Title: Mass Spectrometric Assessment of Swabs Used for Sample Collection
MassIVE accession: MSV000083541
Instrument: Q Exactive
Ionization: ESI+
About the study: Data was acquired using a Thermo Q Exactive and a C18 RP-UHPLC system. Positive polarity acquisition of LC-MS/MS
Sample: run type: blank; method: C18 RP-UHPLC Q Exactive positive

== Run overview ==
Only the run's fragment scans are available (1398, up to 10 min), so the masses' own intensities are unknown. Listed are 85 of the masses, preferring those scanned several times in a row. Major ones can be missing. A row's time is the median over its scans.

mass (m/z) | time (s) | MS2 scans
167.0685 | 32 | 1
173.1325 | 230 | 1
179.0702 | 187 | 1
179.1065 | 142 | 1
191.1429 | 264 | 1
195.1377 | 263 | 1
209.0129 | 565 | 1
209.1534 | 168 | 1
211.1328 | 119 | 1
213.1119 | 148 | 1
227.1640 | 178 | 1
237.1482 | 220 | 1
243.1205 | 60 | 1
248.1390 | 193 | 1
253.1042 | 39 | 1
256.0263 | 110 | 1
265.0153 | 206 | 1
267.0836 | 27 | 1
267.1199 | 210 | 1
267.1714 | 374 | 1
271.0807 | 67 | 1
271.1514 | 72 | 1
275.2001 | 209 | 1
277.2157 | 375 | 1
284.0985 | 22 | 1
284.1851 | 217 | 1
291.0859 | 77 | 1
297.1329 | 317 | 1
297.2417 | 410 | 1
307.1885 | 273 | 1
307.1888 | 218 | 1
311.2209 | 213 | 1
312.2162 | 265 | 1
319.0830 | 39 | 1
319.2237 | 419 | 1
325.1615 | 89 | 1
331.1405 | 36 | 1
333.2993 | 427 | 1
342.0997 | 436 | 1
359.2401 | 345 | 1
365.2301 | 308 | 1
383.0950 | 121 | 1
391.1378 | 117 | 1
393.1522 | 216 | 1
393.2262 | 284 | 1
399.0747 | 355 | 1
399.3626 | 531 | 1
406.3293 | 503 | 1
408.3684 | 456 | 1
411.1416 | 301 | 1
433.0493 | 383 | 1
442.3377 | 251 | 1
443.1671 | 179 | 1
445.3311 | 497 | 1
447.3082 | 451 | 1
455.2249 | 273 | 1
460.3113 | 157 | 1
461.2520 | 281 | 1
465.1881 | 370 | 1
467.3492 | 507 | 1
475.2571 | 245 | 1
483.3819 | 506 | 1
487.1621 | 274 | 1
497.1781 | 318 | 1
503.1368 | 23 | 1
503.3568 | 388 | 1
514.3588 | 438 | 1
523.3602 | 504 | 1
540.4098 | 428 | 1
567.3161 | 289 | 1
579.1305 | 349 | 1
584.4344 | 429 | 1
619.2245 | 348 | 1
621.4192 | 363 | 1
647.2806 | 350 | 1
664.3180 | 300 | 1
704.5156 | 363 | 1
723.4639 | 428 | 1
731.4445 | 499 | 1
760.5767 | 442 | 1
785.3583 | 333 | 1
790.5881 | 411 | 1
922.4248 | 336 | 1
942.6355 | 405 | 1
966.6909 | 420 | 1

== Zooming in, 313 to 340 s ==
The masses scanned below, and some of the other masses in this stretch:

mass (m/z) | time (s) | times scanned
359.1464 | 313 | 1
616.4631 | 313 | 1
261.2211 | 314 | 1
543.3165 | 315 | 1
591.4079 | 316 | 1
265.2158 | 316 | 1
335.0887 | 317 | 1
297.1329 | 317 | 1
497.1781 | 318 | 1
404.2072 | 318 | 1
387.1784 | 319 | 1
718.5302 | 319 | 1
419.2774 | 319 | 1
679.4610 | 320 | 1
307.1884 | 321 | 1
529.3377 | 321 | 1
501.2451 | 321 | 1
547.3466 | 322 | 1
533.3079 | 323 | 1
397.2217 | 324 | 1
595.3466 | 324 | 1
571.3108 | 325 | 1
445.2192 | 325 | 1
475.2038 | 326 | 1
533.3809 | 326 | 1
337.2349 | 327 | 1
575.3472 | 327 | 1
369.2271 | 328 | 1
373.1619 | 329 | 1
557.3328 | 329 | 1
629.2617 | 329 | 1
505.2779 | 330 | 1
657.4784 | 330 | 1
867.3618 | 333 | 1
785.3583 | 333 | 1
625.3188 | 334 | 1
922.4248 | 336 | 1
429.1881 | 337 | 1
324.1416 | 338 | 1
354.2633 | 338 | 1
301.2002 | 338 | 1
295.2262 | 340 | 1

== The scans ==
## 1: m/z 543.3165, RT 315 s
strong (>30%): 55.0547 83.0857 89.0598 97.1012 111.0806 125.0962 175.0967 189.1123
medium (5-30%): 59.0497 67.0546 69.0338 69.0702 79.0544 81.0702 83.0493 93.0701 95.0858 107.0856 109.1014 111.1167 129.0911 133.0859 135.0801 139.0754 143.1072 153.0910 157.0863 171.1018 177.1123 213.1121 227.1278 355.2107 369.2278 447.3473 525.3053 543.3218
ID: Ion formula C28H47O10+; adduct and structure open. This ion alone may not settle the call.

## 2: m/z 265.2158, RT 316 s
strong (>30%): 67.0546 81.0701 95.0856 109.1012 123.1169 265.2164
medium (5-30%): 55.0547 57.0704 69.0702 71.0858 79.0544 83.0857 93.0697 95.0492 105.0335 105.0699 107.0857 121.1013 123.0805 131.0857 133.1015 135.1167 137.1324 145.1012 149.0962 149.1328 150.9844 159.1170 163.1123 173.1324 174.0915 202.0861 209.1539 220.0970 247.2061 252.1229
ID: Assigned ions: 81.0701 C6H9+, 67.0546 C5H7+. Ion formula C17H29O2+; adduct and structure open.

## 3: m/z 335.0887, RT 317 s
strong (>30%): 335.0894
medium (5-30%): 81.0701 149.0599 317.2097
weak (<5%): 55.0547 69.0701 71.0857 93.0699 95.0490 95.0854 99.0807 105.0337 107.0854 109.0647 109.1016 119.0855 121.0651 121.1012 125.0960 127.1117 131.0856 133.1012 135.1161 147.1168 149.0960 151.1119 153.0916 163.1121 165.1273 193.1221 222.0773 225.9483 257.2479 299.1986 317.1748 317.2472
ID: Ion formula C15H20KO6+; adduct and structure open. This ion alone may not settle the call.

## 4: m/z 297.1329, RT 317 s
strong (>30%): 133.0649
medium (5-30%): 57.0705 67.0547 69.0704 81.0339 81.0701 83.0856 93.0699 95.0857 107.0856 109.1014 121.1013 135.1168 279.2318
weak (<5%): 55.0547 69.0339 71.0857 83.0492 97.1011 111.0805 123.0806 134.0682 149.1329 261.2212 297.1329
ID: Assigned product ions: 133.0649 C9H9O+, 121.1013 C9H13+, 107.0856 C8H11+, 95.0857 C7H11+, 81.0701 C6H9+, 67.0547 C5H7+. Likely formula C15H20O6 ([M+H]+, ion C15H21O6+).

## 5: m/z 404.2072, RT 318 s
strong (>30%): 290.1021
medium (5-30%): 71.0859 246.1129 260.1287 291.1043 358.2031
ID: Fragments: 358.2031 C21H28NO4+, 290.1021 C15H16NO5+, 260.1287 C15H18NO3+, 246.1129 C14H16NO3+, 71.0859 C5H11+. Formula only (level 4): C22H29NO6, [M+H]+.

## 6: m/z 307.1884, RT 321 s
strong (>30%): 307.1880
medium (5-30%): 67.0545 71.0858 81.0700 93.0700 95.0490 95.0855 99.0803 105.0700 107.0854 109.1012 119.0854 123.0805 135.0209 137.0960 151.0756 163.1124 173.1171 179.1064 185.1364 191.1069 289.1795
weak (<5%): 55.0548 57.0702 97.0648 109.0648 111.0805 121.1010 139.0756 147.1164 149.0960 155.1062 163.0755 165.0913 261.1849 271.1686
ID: Ion formula C18H27O4+; adduct and structure open. This ion alone may not settle the call.

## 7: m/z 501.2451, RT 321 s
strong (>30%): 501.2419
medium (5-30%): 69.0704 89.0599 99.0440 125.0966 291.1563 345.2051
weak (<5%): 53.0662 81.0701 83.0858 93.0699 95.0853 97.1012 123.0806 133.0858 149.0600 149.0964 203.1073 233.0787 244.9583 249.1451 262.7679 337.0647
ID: Ranked ion formulas (unconfirmed): C26H38NaO8+, score 0.21. Fragments with one fitting formula: 125.0966 C8H13O+, 99.0440 C5H7O2+, 95.0853 C7H11+, 89.0599 C4H9O2+, 69.0704 C5H9+. Often a marker: 89.0599 (polyethylene glycol unit); isomers are possible.

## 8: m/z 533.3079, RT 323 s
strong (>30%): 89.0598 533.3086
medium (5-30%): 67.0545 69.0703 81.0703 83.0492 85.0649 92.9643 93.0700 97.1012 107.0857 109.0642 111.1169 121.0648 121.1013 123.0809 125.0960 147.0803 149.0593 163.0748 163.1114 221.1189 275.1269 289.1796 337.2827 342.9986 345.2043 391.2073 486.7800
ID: Ion formula C28H46NaO8+; adduct and structure open. This ion alone may not settle the call.

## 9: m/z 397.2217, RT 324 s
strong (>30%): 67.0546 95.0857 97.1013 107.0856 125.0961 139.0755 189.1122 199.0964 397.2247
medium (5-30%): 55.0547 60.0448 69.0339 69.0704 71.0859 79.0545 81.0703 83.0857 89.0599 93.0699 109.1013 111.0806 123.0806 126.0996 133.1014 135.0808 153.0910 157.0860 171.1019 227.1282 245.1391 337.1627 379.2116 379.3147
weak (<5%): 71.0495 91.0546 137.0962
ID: Best ion formula, uncertain: C21H33O7+. This ion alone may not settle the call.

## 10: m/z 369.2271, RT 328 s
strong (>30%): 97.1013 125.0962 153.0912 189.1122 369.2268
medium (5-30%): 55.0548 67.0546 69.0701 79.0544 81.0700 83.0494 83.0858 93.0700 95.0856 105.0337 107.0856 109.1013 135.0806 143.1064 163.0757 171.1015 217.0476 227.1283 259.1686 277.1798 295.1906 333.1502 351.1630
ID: Fragment formulas: 189.1122 C9H17O4+, 125.0962 C8H13O+, 97.1013 C7H13+. Ion formula C20H33O6+; adduct and structure open.

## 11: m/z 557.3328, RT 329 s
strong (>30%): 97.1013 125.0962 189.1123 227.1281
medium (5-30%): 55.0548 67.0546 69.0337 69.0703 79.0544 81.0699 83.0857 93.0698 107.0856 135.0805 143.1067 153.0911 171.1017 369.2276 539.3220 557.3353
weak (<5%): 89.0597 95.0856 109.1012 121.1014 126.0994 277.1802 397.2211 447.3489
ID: Fragments: 227.1281 C12H19O4+, 189.1123 C9H17O4+, 125.0962 C8H13O+, 97.1013 C7H13+. Ion formula C29H49O10+; adduct and structure open.

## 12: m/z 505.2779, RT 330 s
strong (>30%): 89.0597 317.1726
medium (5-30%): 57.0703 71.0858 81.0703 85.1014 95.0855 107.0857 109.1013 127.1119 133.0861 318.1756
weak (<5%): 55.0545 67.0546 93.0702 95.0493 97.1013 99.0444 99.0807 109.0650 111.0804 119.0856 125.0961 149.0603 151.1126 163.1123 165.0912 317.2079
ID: Likely formula C26H42O8 ([M+Na]+, ion C26H42NaO8+). This scan alone may not settle the call.

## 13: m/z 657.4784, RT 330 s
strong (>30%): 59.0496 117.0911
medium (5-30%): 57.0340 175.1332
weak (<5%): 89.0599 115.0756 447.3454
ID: Peaks explained: 175.1332 C9H19O3+, 117.0911 C6H13O2+, 59.0496 C3H7O+, 57.0340 C3H5O+. [M+H]+ of C33H68O12: PPG (11), CC(O)COC(C)COC(C)COC(C)COC(C)COC(C)COC(C)COC(C)COC(C)COC(C)COC(C)CO.
Candidates for C33H68O12 [M+H]+, with the chance of each: 0.93 PPG (11), CC(O)COC(C)COC(C)COC(C)COC(C)COC(C)COC(C)COC(C)COC(C)COC(C)COC(C)CO | 0.07 not listed

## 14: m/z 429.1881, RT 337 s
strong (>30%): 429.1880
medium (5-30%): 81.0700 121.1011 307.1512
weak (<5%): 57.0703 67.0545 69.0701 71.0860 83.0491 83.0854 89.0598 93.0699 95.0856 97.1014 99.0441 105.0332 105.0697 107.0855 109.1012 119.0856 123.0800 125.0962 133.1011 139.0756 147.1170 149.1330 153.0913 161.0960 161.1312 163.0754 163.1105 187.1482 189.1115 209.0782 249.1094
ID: Assigned ions: 307.1512 C15H24NaO5+, 121.1011 C9H13+, 105.0332 C7H5O+, 81.0700 C6H9+. Likely formula C22H30O7 ([M+Na]+, ion C22H30NaO7+).

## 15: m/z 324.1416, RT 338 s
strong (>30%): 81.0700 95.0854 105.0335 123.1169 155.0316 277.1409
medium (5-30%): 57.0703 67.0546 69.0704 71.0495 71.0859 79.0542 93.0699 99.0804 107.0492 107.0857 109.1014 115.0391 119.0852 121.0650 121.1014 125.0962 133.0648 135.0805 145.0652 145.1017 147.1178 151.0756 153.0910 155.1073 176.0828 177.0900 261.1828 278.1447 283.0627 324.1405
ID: Peaks explained: 155.0316 C5H8NaO4+, 123.1169 C9H15+, 105.0335 C7H5O+. Likely formula C14H23NO6 ([M+Na]+, ion C14H23NNaO6+).

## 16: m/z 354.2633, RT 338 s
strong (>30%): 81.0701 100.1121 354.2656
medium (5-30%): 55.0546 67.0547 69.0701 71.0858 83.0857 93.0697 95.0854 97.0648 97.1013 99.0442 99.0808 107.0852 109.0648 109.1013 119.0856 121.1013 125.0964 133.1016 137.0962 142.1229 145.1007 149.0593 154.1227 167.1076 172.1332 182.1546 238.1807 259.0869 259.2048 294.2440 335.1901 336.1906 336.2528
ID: Fragments: 294.2440 C18H32NO2+, 142.1229 C8H16NO+, 109.1013 C8H13+, 100.1121 C6H14N+, 83.0857 C6H11+, 81.0701 C6H9+. Ion formula C20H36NO4+; adduct and structure open.

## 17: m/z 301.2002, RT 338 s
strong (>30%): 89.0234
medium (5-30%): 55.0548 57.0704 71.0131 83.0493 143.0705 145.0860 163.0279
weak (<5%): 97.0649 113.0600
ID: Assigned ions: 145.0860 C7H13O3+, 143.0705 C7H11O3+, 89.0234 C3H5O3+, 83.0493 C5H7O+, 71.0131 C3H3O2+, 55.0548 C4H7+. Ion formula C16H29O5+; adduct and structure open.
Candidates for C16H28O5 [M+H]+, with the chance of each: 0.07 C=C(C)COC(CC(=O)OCCCC)C(=O)OCCCC (in silico) | 0.03 C=CCCOC(CC(=O)OCCCC)C(=O)OCCCC (in silico) | 0.90 not listed

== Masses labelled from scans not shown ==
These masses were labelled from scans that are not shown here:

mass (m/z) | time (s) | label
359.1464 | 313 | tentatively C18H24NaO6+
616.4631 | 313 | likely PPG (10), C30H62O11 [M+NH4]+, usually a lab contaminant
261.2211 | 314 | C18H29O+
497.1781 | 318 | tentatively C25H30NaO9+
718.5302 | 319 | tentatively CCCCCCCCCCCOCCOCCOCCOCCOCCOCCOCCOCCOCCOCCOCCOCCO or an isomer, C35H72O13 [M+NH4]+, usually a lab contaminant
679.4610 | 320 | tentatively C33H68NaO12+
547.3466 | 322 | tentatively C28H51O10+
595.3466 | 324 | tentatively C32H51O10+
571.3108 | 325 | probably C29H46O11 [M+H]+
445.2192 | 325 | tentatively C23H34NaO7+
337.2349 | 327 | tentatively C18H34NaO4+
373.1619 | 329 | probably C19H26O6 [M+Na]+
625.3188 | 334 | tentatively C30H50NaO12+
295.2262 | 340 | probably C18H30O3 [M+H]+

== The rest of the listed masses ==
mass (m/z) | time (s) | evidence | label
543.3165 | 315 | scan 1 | probably C28H47O10+
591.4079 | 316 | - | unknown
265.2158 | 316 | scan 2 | C17H29O2+
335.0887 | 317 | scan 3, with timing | probably [M+K]+ of the molecule that gives 297.1329 (C15H20O6)
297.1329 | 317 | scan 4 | probably C15H20O6 [M+H]+
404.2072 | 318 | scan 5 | probably C22H29NO6 [M+H]+
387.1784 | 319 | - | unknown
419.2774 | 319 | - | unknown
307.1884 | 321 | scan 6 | probably C18H27O4+
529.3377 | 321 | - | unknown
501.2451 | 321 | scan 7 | unknown
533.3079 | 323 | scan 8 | probably C28H46NaO8+
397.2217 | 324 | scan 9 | tentatively C21H33O7+
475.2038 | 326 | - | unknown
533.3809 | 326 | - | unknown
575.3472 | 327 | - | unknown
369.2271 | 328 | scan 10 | C20H33O6+
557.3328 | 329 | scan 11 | C29H49O10+
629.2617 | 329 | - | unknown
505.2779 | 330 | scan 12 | probably C26H42O8 [M+Na]+
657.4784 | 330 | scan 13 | PPG (11), C33H68O12 [M+H]+, usually a lab contaminant
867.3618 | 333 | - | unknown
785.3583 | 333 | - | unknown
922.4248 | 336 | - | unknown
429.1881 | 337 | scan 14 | probably C22H30O7 [M+Na]+
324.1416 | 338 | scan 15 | probably C14H23NO6 [M+Na]+
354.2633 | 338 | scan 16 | C20H36NO4+
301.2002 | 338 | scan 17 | C16H29O5+

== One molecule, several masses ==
- At 317 s, 2 masses probably come from one molecule, C15H20O6: 297.1329 [M+H]+ and 335.0887 [M+K]+.